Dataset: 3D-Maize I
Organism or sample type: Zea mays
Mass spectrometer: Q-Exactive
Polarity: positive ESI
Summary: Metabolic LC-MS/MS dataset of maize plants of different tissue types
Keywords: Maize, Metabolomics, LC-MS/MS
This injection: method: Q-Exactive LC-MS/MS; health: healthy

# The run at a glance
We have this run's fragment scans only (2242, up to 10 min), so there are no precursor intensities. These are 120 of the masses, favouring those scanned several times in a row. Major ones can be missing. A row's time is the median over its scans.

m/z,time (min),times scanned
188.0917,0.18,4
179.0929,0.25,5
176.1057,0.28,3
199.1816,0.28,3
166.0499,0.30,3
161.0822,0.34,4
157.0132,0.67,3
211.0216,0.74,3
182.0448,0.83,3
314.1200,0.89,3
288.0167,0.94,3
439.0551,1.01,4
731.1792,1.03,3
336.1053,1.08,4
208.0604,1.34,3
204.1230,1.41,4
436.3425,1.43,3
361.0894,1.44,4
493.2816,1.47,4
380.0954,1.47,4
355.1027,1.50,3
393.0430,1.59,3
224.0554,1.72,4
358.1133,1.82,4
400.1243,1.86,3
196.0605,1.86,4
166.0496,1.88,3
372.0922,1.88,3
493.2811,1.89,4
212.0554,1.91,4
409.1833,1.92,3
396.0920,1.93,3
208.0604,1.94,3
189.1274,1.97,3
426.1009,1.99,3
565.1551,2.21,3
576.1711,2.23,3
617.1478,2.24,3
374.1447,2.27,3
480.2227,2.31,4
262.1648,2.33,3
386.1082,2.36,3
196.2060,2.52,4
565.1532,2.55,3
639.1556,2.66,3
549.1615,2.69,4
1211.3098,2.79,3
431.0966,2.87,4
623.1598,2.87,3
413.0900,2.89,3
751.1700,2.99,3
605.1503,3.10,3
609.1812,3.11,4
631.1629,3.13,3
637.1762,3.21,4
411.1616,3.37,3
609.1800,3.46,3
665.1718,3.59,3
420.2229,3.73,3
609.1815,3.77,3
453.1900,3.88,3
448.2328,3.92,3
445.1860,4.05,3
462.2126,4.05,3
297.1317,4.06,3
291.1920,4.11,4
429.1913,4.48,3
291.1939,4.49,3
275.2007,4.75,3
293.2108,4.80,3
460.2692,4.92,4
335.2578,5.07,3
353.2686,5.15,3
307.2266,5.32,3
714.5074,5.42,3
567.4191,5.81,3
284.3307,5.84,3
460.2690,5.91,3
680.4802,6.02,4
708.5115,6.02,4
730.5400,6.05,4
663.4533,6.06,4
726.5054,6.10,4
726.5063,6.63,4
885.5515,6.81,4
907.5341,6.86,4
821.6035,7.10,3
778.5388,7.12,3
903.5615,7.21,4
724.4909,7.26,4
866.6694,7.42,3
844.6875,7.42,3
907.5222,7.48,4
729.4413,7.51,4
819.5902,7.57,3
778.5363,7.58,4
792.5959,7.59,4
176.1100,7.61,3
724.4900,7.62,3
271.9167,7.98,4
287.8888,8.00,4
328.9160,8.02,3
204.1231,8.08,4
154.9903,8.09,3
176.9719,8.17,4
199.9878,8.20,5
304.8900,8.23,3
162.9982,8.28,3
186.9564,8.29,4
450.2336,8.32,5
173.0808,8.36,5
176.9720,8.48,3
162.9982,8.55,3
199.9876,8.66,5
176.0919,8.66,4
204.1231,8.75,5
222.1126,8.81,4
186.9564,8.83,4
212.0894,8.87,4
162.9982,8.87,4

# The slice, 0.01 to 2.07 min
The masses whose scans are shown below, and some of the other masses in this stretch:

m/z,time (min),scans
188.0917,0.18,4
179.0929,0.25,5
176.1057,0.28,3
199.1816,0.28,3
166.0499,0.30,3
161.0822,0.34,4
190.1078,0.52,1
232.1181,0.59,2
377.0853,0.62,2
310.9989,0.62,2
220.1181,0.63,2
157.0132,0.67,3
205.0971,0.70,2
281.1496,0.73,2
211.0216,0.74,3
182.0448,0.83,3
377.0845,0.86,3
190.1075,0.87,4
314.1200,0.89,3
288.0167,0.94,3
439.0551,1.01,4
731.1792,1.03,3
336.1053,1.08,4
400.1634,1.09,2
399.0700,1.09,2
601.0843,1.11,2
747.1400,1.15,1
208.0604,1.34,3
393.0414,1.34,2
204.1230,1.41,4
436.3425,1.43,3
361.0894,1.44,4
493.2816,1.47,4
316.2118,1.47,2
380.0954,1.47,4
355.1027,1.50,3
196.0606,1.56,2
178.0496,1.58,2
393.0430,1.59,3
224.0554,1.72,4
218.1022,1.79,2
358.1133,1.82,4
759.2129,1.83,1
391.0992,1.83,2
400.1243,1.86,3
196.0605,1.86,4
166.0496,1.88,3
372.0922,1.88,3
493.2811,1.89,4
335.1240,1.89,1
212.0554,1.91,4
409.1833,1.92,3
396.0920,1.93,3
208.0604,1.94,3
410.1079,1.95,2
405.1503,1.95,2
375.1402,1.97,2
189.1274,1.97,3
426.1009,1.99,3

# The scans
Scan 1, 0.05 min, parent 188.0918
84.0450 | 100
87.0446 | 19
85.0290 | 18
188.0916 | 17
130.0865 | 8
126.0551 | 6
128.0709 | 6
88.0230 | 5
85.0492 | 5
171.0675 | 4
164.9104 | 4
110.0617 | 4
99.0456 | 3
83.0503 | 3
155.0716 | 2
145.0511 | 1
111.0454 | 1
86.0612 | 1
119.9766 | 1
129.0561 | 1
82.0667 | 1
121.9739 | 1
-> Composition C8H14NO4+; not identified further. Confidence 0.98.
Peak formulas, by exact mass: m/z 188.0916 C8H14NO4+ (precursor) | m/z 130.0865 C6H12NO2+ (loss of C2H2O2) | m/z 128.0709 C6H10NO2+ (loss of C2H4O2) | m/z 126.0551 C6H8NO2+ (loss of C2H6O2) | m/z 87.0446 C4H7O2+ (loss of C4H7NO2) | m/z 85.0290 C4H5O2+ (loss of C4H9NO2) | m/z 84.0450 C4H6NO+ (loss of C4H8O3)

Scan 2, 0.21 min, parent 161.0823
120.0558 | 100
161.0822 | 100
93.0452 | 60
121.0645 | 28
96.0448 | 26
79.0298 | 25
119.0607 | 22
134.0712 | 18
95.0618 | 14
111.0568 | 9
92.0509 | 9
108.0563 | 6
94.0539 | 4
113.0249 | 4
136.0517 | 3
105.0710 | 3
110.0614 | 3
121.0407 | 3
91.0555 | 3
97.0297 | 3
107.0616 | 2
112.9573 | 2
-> Composition C8H9N4+; not identified further. Confidence 1.00.
Peak formulas, by exact mass: m/z 161.0822 C8H9N4+ (precursor) | m/z 134.0712 C7H8N3+ (loss of HCN) | m/z 121.0645 C6H7N3+• | m/z 120.0558 C6H6N3+ (loss of C2H3N) | m/z 119.0607 C7H7N2+ (loss of CH2N2) | m/z 108.0563 C5H6N3+ (loss of C3H3N) | m/z 93.0452 C5H5N2+ (loss of C3H4N2) | m/z 79.0298 C4H3N2+ (loss of C4H6N2)

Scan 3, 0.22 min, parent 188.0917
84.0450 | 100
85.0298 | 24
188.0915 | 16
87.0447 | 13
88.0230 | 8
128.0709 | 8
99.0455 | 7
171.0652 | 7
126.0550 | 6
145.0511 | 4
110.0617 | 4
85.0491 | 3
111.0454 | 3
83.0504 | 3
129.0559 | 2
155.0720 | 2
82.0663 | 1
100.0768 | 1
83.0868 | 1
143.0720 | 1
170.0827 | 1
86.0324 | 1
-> Composition C8H14NO4+; not identified further. Confidence 0.98.
Peak formulas, by exact mass: m/z 188.0915 C8H14NO4+ (precursor) | m/z 171.0652 C8H11O4+ (loss of NH3) | m/z 128.0709 C6H10NO2+ (loss of C2H4O2) | m/z 126.0550 C6H8NO2+ (loss of C2H6O2) | m/z 87.0447 C4H7O2+ (loss of C4H7NO2) | m/z 84.0450 C4H6NO+ (loss of C4H8O3)

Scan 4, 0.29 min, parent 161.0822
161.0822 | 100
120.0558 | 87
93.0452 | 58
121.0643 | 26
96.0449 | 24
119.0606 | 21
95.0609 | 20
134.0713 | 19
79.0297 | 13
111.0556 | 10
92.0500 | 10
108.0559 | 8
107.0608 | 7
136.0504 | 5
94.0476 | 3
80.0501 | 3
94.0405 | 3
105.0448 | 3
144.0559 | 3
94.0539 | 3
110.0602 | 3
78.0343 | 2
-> Composition C8H9N4+; not identified further. Confidence 1.00.
Peak formulas, by exact mass: m/z 161.0822 C8H9N4+ (precursor) | m/z 134.0713 C7H8N3+ (loss of HCN) | m/z 121.0643 C6H7N3+• | m/z 120.0558 C6H6N3+ (loss of C2H3N) | m/z 119.0606 C7H7N2+ (loss of CH2N2) | m/z 108.0559 C5H6N3+ (loss of C3H3N) | m/z 107.0608 C6H7N2+ (loss of C2H2N2) | m/z 95.0609 C5H7N2+ (loss of C3H2N2) | m/z 93.0452 C5H5N2+ (loss of C3H4N2) | m/z 92.0500 C6H6N+ (loss of C2H3N3) | m/z 79.0297 C4H3N2+ (loss of C4H6N2)

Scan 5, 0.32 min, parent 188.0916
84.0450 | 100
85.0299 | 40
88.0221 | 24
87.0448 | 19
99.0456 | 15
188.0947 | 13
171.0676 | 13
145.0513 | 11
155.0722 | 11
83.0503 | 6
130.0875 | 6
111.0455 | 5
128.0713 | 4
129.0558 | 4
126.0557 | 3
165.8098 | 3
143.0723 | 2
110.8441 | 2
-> Composition C8H14NO4+; not identified further. Confidence 0.98.
Peak formulas, by exact mass: m/z 130.0875 C6H12NO2+ (loss of C2H2O2) | m/z 128.0713 C6H10NO2+ (loss of C2H4O2) | m/z 87.0448 C4H7O2+ (loss of C4H7NO2) | m/z 84.0450 C4H6NO+ (loss of C4H8O3)

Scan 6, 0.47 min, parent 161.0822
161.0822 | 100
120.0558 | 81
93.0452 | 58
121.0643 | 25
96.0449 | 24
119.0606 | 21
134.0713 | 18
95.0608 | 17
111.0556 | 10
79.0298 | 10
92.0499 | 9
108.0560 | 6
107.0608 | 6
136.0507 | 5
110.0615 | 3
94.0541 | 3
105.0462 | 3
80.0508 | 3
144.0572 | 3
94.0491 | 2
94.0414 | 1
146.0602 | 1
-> Composition C8H9N4+; not identified further. Confidence 0.97.
Peak formulas, by exact mass: m/z 161.0822 C8H9N4+ (precursor) | m/z 134.0713 C7H8N3+ (loss of HCN) | m/z 121.0643 C6H7N3+• | m/z 120.0558 C6H6N3+ (loss of C2H3N) | m/z 119.0606 C7H7N2+ (loss of CH2N2) | m/z 108.0560 C5H6N3+ (loss of C3H3N) | m/z 107.0608 C6H7N2+ (loss of C2H2N2) | m/z 95.0608 C5H7N2+ (loss of C3H2N2) | m/z 93.0452 C5H5N2+ (loss of C3H4N2) | m/z 92.0499 C6H6N+ (loss of C2H3N3) | m/z 79.0298 C4H3N2+ (loss of C4H6N2)

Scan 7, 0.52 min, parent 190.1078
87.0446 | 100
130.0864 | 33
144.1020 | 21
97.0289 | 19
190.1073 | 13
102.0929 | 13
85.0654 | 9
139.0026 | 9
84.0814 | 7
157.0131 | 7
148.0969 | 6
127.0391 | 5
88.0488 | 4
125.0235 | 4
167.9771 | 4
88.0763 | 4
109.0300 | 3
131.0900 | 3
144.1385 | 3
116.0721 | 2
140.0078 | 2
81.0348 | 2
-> Composition C8H16NO4+; not identified further. Confidence 0.99.
Peak formulas, by exact mass: m/z 190.1073 C8H16NO4+ (precursor) | m/z 148.0969 C6H14NO3+ (loss of C2H2O) | m/z 144.1020 C7H14NO2+ (loss of CH2O2) | m/z 130.0864 C6H12NO2+ (loss of C2H4O2) | m/z 127.0391 C6H7O3+ | m/z 97.0289 C5H5O2+ | m/z 87.0446 C4H7O2+ (loss of C4H9NO2) | m/z 85.0654 C5H9O+ (loss of C3H7NO3) | m/z 84.0814 C5H10N+ (loss of C3H6O4)

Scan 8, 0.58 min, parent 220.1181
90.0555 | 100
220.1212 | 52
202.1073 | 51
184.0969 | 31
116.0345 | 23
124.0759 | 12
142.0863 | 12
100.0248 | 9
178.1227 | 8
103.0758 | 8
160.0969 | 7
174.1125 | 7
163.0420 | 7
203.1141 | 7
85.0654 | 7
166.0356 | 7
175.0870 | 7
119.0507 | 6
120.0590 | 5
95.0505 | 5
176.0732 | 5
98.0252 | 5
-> [M+H]+ of C9H17NO5. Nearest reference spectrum pantothenic acid, CC(C)(CO)C(O)C(=O)NCCC(=O)O; the fit is partial, so an isomer is as likely. Compound class: Organooxygen compounds.
Peak formulas, by exact mass: m/z 202.1073 C9H16NO4+ (loss of H2O) | m/z 184.0969 C9H14NO3+ (loss of 2 H2O) | m/z 174.1125 C8H16NO3+ (loss of CH2O2) | m/z 160.0969 C7H14NO3+ (loss of C2H4O2) | m/z 142.0863 C7H12NO2+ (loss of C2H6O3) | m/z 124.0759 C7H10NO+ | m/z 116.0345 C4H6NO3+ (loss of C5H12O2) | m/z 103.0758 C5H11O2+ (loss of C4H7NO3) | m/z 90.0555 C3H8NO2+ (loss of C6H10O3) | m/z 85.0654 C5H9O+ (loss of C4H9NO4)

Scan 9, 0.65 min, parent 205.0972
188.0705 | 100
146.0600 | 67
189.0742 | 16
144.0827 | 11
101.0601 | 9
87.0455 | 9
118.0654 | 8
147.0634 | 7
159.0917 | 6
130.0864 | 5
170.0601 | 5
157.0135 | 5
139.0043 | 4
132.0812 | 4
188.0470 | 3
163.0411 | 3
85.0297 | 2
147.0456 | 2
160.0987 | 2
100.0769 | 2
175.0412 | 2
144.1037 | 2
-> Tentative: Tryptophan (C11H12N2O2, [M+H]+), NC(Cc1c[nH]c2ccccc12)C(=O)O, or a close isomer. Alternative with the same formula: O=C(O)CNCc1c[nH]c2ccccc12. (Organoheterocyclic compounds > Indoles and derivatives).
Peak formulas, by exact mass: m/z 188.0705 C11H10NO2+ (loss of NH3) | m/z 170.0601 C11H8NO+ (loss of H2O + NH3) | m/z 159.0917 C10H11N2+ (loss of CH2O2) | m/z 146.0600 C9H8NO+ (loss of C2H5NO) | m/z 132.0812 C9H10N+ (loss of C2H3NO2) | m/z 118.0654 C8H8N+ (loss of C3H5NO2)

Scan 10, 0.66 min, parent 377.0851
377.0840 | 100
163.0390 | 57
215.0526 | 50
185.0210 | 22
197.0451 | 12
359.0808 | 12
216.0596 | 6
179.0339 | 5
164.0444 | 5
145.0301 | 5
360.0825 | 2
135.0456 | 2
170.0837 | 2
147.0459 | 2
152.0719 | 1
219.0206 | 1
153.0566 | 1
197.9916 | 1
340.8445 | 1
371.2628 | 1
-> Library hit: Chlorogenic Acid; C16H18O9; [M+Na]+; c1(C=CC(=O)OC2CC(O)(C(=O)O)CC(O)C2O)ccc(O)c(O)c1. Alternative with the same formula: Cryptochlorogenic acid (O=C(C=Cc1ccc(O)c(O)c1)OC1C(O)CC(O)(C(=O)O)CC1O). Compound class: Organic oxygen compounds / Organooxygen compounds.
Peak formulas, by exact mass: m/z 377.0840 C16H18NaO9+ (precursor) | m/z 215.0526 C7H12NaO6+ (loss of C9H6O3) | m/z 197.0451 C9H9O5+ (loss of C7H9NaO4) | m/z 185.0210 C9H6NaO3+ (loss of C7H12O6) | m/z 179.0339 C9H7O4+ (loss of C7H11NaO5) | m/z 163.0390 C9H7O3+

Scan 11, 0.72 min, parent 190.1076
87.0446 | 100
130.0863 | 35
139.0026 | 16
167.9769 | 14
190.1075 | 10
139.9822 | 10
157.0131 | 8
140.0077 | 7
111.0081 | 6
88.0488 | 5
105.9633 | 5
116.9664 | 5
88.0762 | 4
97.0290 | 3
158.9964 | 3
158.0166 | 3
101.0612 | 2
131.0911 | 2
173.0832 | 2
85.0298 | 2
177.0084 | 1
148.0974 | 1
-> Composition C8H16NO4+; not identified further. Confidence 1.00. Class: Carboxylic acids and derivatives.
Peak formulas, by exact mass: m/z 190.1075 C8H16NO4+ (precursor) | m/z 130.0863 C6H12NO2+ (loss of C2H4O2) | m/z 88.0762 C4H10NO+ (loss of C4H6O3) | m/z 87.0446 C4H7O2+ (loss of C4H9NO2)

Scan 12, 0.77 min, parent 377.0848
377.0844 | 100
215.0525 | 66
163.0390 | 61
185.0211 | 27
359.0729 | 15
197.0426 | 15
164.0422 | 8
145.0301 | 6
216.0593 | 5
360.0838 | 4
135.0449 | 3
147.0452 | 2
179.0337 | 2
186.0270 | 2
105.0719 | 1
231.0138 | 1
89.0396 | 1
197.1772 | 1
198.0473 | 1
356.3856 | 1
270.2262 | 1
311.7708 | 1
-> Putatively Chlorogenic Acid (C16H18O9, [M+Na]+): C1(O)(C(=O)O)CC(O)C(O)C(OC(=O)C=Cc2ccc(O)c(O)c2)C1 The spectrum does not separate it from Cryptochlorogenic acid (O=C(C=Cc1ccc(O)c(O)c1)OC1C(O)CC(O)(C(=O)O)CC1O). Belongs to Organooxygen compounds.
Peak formulas, by exact mass: m/z 377.0844 C16H18NaO9+ (precursor) | m/z 359.0729 C16H16NaO8+ (loss of H2O) | m/z 215.0525 C7H12NaO6+ (loss of C9H6O3) | m/z 197.0426 C7H10NaO5+ (loss of C9H8O4) | m/z 185.0211 C9H6NaO3+ (loss of C7H12O6) | m/z 163.0390 C9H7O3+

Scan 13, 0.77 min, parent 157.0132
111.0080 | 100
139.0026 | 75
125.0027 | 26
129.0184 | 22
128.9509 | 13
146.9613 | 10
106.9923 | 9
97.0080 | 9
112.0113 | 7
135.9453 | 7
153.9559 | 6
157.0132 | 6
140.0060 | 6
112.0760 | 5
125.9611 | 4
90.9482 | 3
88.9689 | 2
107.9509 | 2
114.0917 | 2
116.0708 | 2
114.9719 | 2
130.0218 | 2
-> Composition C6H5O5+; not identified further. Confidence 1.00.
Peak formulas, by exact mass: m/z 157.0132 C6H5O5+ (precursor) | m/z 129.0184 C5H5O4+ (loss of CO) | m/z 111.0080 C5H3O3+ (loss of CH2O2)

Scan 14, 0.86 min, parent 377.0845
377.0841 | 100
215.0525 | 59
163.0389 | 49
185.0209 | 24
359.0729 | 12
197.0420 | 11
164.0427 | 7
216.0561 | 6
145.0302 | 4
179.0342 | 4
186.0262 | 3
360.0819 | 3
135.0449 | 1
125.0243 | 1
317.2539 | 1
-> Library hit: Chlorogenic Acid; C16H18O9; [M+Na]+; O=C(C=Cc1ccc(O)c(O)c1)OC1CC(O)(C(=O)O)CC(O)C1O. The isomer Cryptochlorogenic acid (O=C(C=Cc1ccc(O)c(O)c1)OC1C(O)CC(O)(C(=O)O)CC1O) fits about as well. Compound class: Organooxygen compounds.
Peak formulas, by exact mass: m/z 377.0841 C16H18NaO9+ (precursor) | m/z 359.0729 C16H16NaO8+ (loss of H2O) | m/z 215.0525 C7H12NaO6+ (loss of C9H6O3) | m/z 197.0420 C7H10NaO5+ (loss of C9H8O4) | m/z 185.0209 C9H6NaO3+ (loss of C7H12O6) | m/z 179.0342 C9H7O4+ (loss of C7H11NaO5) | m/z 163.0389 C9H7O3+

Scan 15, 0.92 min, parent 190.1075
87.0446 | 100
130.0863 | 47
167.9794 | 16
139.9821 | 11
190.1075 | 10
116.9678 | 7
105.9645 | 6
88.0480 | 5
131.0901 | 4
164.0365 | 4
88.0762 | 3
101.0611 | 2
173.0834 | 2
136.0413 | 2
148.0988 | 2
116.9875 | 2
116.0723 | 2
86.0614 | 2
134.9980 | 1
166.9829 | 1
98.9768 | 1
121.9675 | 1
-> Composition C8H16NO4+; not identified further. Confidence 1.00. Class: Carboxylic acids and derivatives.
Peak formulas, by exact mass: m/z 190.1075 C8H16NO4+ (precursor) | m/z 130.0863 C6H12NO2+ (loss of C2H4O2) | m/z 87.0446 C4H7O2+ (loss of C4H9NO2)

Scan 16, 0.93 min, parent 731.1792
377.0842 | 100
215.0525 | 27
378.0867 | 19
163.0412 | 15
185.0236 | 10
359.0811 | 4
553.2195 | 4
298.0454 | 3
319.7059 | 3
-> Composition C32H36NaO18+; not identified further. Confidence 1.00. Class: Organooxygen compounds.
Peak formulas, by exact mass: m/z 377.0842 C16H18NaO9+ | m/z 215.0525 C7H12NaO6+

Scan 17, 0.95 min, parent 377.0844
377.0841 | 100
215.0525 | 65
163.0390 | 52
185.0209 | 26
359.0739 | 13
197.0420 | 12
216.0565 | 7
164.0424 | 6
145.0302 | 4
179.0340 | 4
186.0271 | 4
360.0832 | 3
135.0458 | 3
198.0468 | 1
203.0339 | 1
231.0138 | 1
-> Putatively Chlorogenic Acid (C16H18O9, [M+Na]+): C1(O)(C(=O)O)CC(O)C(O)C(OC(=O)C=Cc2ccc(O)c(O)c2)C1 Alternative with the same formula: Cryptochlorogenic acid (O=C(C=Cc1ccc(O)c(O)c1)OC1C(O)CC(O)(C(=O)O)CC1O). Belongs to Organic oxygen compounds > Organooxygen compounds.
Peak formulas, by exact mass: m/z 377.0841 C16H18NaO9+ (precursor) | m/z 359.0739 C16H16NaO8+ (loss of H2O) | m/z 215.0525 C7H12NaO6+ (loss of C9H6O3) | m/z 197.0420 C7H10NaO5+ (loss of C9H8O4) | m/z 185.0209 C9H6NaO3+ (loss of C7H12O6) | m/z 163.0390 C9H7O3+

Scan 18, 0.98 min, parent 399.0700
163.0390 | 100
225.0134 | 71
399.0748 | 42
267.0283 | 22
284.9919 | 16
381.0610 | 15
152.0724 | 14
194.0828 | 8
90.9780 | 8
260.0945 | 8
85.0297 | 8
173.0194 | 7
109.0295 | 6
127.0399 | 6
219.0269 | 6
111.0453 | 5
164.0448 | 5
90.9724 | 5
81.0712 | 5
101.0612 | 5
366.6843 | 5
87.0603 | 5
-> Formula only (level 4): C18H14ClF3N2O3, [M+H]+.
Peak formulas, by exact mass: m/z 399.0748 C18H15ClF3N2O3+ (precursor) | m/z 381.0610 C18H13ClF3N2O2+ (loss of H2O) | m/z 225.0134 C8H8ClF2O3+ (loss of C10H7FN2) | m/z 219.0269 C9H6F3O3+ (loss of C9H9ClN2) | m/z 163.0390 C9H7O3+ | m/z 152.0724 C5H11FNO3+ | m/z 127.0399 C6H7O3+ | m/z 111.0453 C3H8FO3+ | m/z 87.0603 C5H8F+

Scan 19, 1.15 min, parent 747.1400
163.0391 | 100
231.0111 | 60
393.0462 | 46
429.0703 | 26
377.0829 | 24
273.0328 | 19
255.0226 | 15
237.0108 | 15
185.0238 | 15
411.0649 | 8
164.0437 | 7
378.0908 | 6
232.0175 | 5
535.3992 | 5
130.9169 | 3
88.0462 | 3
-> Tentative formulas, best first: C41H28N2NaO9S+ 0.12. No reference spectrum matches.

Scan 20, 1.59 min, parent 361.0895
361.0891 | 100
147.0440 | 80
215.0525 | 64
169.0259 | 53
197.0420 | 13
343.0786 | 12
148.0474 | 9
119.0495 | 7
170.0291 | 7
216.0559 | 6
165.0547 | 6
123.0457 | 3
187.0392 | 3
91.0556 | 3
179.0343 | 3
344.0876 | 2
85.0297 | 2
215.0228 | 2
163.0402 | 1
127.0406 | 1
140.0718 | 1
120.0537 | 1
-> Composition C16H18NaO8+; not identified further. Confidence 1.00. Class: Organooxygen compounds.
Peak formulas, by exact mass: m/z 361.0891 C16H18NaO8+ (precursor) | m/z 343.0786 C16H16NaO7+ (loss of H2O) | m/z 215.0525 C7H12NaO6+ (loss of C9H6O2) | m/z 197.0420 C7H10NaO5+ (loss of C9H8O3) | m/z 169.0259 C9H6NaO2+ (loss of C7H12O6) | m/z 165.0547 C9H9O3+ (loss of C7H9NaO5) | m/z 147.0440 C9H7O2+ | m/z 119.0495 C8H7O+

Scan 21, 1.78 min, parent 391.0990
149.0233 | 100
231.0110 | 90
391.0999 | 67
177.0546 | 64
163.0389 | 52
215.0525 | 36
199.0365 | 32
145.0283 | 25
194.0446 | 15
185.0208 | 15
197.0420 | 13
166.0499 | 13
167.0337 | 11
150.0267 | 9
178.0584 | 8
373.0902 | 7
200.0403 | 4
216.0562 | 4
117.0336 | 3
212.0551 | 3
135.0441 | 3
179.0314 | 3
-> [M+Na]+ of C17H20O9: 3-O-Feruloylquinic acid, COc1cc(C=CC(=O)OC2CC(O)(C(=O)O)CC(O)C2O)ccc1O, or an isomer much like it. Confidence 1.00. Class: Organooxygen compounds.
Ranked candidates for C17H20O9 [M+Na]+: 3-O-Feruloylquinic acid, COc1cc(C=CC(=O)OC2CC(O)(C(=O)O)CC(O)C2O)ccc1O 0.36 | 4-Feruloylquinic acid, COc1cc(C=CC(=O)OC2C(O)CC(O)(C(=O)O)CC2O)ccc1O 0.09 | COc1ccc(C=CC(=O)OC2C(O)CC(O)(C(=O)O)CC2O)cc1O 0.04 | COc1ccc(C=CC(=O)OC2CC(O)(C(=O)O)CC(O)C2O)cc1O 0.03 | other 0.48
Peak formulas, by exact mass: m/z 391.0999 C17H20NaO9+ (precursor) | m/z 373.0902 C17H18NaO8+ (loss of H2O) | m/z 231.0110 C6H8NaO8+ (loss of C11H12O) | m/z 215.0525 C7H12NaO6+ (loss of C10H8O3) | m/z 199.0365 C10H8NaO3+ (loss of C7H12O6) | m/z 197.0420 C7H10NaO5+ (loss of C10H10O4) | m/z 185.0208 C9H6NaO3+ | m/z 177.0546 C10H9O3+ | m/z 167.0337 C8H7O4+ | m/z 163.0389 C9H7O3+ | m/z 149.0233 C8H5O3+ | m/z 145.0283 C9H5O2+

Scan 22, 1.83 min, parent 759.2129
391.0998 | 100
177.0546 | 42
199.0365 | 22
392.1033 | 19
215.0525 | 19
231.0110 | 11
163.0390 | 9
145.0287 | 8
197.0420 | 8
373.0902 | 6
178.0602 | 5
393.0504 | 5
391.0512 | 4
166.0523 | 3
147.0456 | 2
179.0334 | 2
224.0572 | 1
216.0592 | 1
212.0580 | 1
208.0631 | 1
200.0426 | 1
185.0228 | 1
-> Composition C34H40NaO18+; not identified further. Confidence 0.97.
Peak formulas, by exact mass: m/z 391.0998 C17H20NaO9+ | m/z 373.0902 C17H18NaO8+ | m/z 231.0110 C6H8NaO8+ | m/z 215.0525 C7H12NaO6+ | m/z 199.0365 C10H8NaO3+ | m/z 197.0420 C7H10NaO5+ | m/z 177.0546 C10H9O3+ | m/z 163.0390 C9H7O3+ | m/z 145.0287 C9H5O2+

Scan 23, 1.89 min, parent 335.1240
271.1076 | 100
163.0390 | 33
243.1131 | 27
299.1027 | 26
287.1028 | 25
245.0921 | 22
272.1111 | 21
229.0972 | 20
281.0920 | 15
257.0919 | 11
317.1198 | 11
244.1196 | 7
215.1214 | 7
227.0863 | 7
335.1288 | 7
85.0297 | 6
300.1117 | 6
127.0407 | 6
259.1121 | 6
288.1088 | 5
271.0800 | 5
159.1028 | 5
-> Composition C16H19N2O6+; not identified further. Confidence 0.99.
Peak formulas, by exact mass: m/z 299.1027 C16H15N2O4+ (loss of 2 H2O) | m/z 287.1028 C15H15N2O4+ (loss of CH4O2) | m/z 281.0920 C16H13N2O3+ (loss of 3 H2O) | m/z 271.1076 C15H15N2O3+ (loss of CH2O2 + H2O) | m/z 257.0919 C14H13N2O3+ (loss of C2H6O3) | m/z 245.0921 C13H13N2O3+ (loss of C3H6O3) | m/z 243.1131 C14H15N2O2+ (loss of C2H4O4) | m/z 229.0972 C13H13N2O2+ (loss of C3H6O4) | m/z 163.0390 C9H7O3+ (loss of C7H12N2O3) | m/z 159.1028 C8H15O3+ (loss of C8H4N2O3)

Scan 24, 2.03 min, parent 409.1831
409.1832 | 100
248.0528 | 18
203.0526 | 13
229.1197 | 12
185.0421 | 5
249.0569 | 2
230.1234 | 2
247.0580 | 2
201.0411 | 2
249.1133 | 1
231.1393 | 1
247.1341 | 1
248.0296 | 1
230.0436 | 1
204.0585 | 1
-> C19H30NaO8+; most likely C19H30O8 as [M+Na]+. No structure assigned. Confidence 0.97.
Peak formulas, by exact mass: m/z 409.1832 C19H30NaO8+ (precursor) | m/z 249.1133 C14H17O4+ | m/z 248.0528 C9H12O8+• | m/z 247.1341 C15H19O3+ | m/z 247.0580 C11H12NaO5+ (loss of C8H18O3) | m/z 231.1393 C15H19O2+ | m/z 229.1197 C13H18NaO2+ (loss of C6H12O6) | m/z 203.0526 C6H12NaO6+ | m/z 185.0421 C6H10NaO5+

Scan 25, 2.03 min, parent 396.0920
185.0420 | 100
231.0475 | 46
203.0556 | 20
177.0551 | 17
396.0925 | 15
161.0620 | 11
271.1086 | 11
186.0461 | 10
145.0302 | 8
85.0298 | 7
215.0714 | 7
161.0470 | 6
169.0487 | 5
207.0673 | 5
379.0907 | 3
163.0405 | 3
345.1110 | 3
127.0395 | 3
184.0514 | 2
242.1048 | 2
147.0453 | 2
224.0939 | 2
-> [M+Na]+ of C15H19NO10; a weak lead is DIMBOA + O-Hex, COc1ccc2c(c1)OC(OC1OC(CO)C(O)C(O)C1O)C(=O)N2O or something close to it. A better scan would help confirm this. Confidence 0.67.
Peak formulas, by exact mass: m/z 396.0925 C15H19NNaO10+ (precursor) | m/z 231.0475 C7H12NaO7+ (loss of C8H7NO3) | m/z 215.0714 C13H11O3+ | m/z 203.0556 C8H11O6+ (loss of C7H8NNaO4) | m/z 185.0420 C6H10NaO5+ | m/z 177.0551 C10H9O3+

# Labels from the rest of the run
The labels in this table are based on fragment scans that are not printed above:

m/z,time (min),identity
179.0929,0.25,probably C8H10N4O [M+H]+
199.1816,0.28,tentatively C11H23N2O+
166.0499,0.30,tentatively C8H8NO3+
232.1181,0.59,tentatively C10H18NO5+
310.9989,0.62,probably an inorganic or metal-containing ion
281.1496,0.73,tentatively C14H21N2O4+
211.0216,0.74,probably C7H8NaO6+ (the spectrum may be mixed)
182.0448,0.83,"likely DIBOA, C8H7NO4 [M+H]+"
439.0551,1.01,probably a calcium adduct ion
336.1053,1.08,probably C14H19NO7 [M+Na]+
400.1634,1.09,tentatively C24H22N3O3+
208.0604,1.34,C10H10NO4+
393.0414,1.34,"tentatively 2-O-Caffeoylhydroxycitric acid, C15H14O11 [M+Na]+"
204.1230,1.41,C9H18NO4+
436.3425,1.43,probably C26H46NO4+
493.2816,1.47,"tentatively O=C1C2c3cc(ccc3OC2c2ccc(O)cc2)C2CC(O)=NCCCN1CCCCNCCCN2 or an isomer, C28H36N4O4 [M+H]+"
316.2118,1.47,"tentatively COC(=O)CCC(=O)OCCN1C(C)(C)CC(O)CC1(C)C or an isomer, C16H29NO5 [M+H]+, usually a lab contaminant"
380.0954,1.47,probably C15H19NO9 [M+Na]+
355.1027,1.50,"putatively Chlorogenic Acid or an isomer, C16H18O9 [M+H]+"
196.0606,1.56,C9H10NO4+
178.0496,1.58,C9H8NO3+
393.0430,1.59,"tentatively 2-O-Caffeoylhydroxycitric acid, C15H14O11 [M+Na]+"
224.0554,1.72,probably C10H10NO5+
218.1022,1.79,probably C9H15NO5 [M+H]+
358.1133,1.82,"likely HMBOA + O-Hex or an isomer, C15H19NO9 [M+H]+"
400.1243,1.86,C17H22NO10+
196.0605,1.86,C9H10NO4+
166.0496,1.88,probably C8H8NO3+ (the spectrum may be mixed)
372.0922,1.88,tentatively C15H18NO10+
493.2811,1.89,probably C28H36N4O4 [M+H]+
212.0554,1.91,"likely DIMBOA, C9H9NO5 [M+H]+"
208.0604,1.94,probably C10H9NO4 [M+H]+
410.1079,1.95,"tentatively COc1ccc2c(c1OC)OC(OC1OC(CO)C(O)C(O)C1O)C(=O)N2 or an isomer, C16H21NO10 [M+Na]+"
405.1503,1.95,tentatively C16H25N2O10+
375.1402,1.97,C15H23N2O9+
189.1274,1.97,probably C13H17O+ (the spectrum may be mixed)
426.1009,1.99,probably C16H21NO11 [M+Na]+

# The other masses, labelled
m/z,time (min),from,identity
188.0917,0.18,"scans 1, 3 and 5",C8H14NO4+
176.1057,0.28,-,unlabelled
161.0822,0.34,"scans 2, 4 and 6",C8H9N4+
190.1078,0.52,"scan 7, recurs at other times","C8H16NO4+ (perhaps background, or a peak's tail)"
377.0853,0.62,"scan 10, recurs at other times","putatively Chlorogenic Acid or an isomer, C16H18O9 [M+Na]+ (perhaps background, or a peak's tail)"
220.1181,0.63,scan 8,"tentatively pantothenic acid or an isomer, C9H17NO5 [M+H]+"
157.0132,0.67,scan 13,C6H5O5+
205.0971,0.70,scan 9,"tentatively Tryptophan or an isomer, C11H12N2O2 [M+H]+"
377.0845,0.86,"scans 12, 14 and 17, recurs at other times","putatively Chlorogenic Acid or an isomer, C16H18O9 [M+Na]+ (perhaps background, or a peak's tail)"
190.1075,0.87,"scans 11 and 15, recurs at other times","C8H16NO4+ (perhaps background, or a peak's tail)"
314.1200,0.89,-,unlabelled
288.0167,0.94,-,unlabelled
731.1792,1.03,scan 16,C32H36NaO18+
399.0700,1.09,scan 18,probably C18H14ClF3N2O3 [M+H]+
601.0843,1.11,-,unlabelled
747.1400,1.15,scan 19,unlabelled
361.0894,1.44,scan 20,C16H18NaO8+
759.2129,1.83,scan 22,C34H40NaO18+
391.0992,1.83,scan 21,"3-O-Feruloylquinic acid or an isomer, C17H20O9 [M+Na]+"
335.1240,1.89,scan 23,C16H19N2O6+
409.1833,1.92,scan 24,probably C19H30O8 [M+Na]+
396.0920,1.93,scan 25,"tentatively DIMBOA + O-Hex or an isomer, C15H19NO10 [M+Na]+"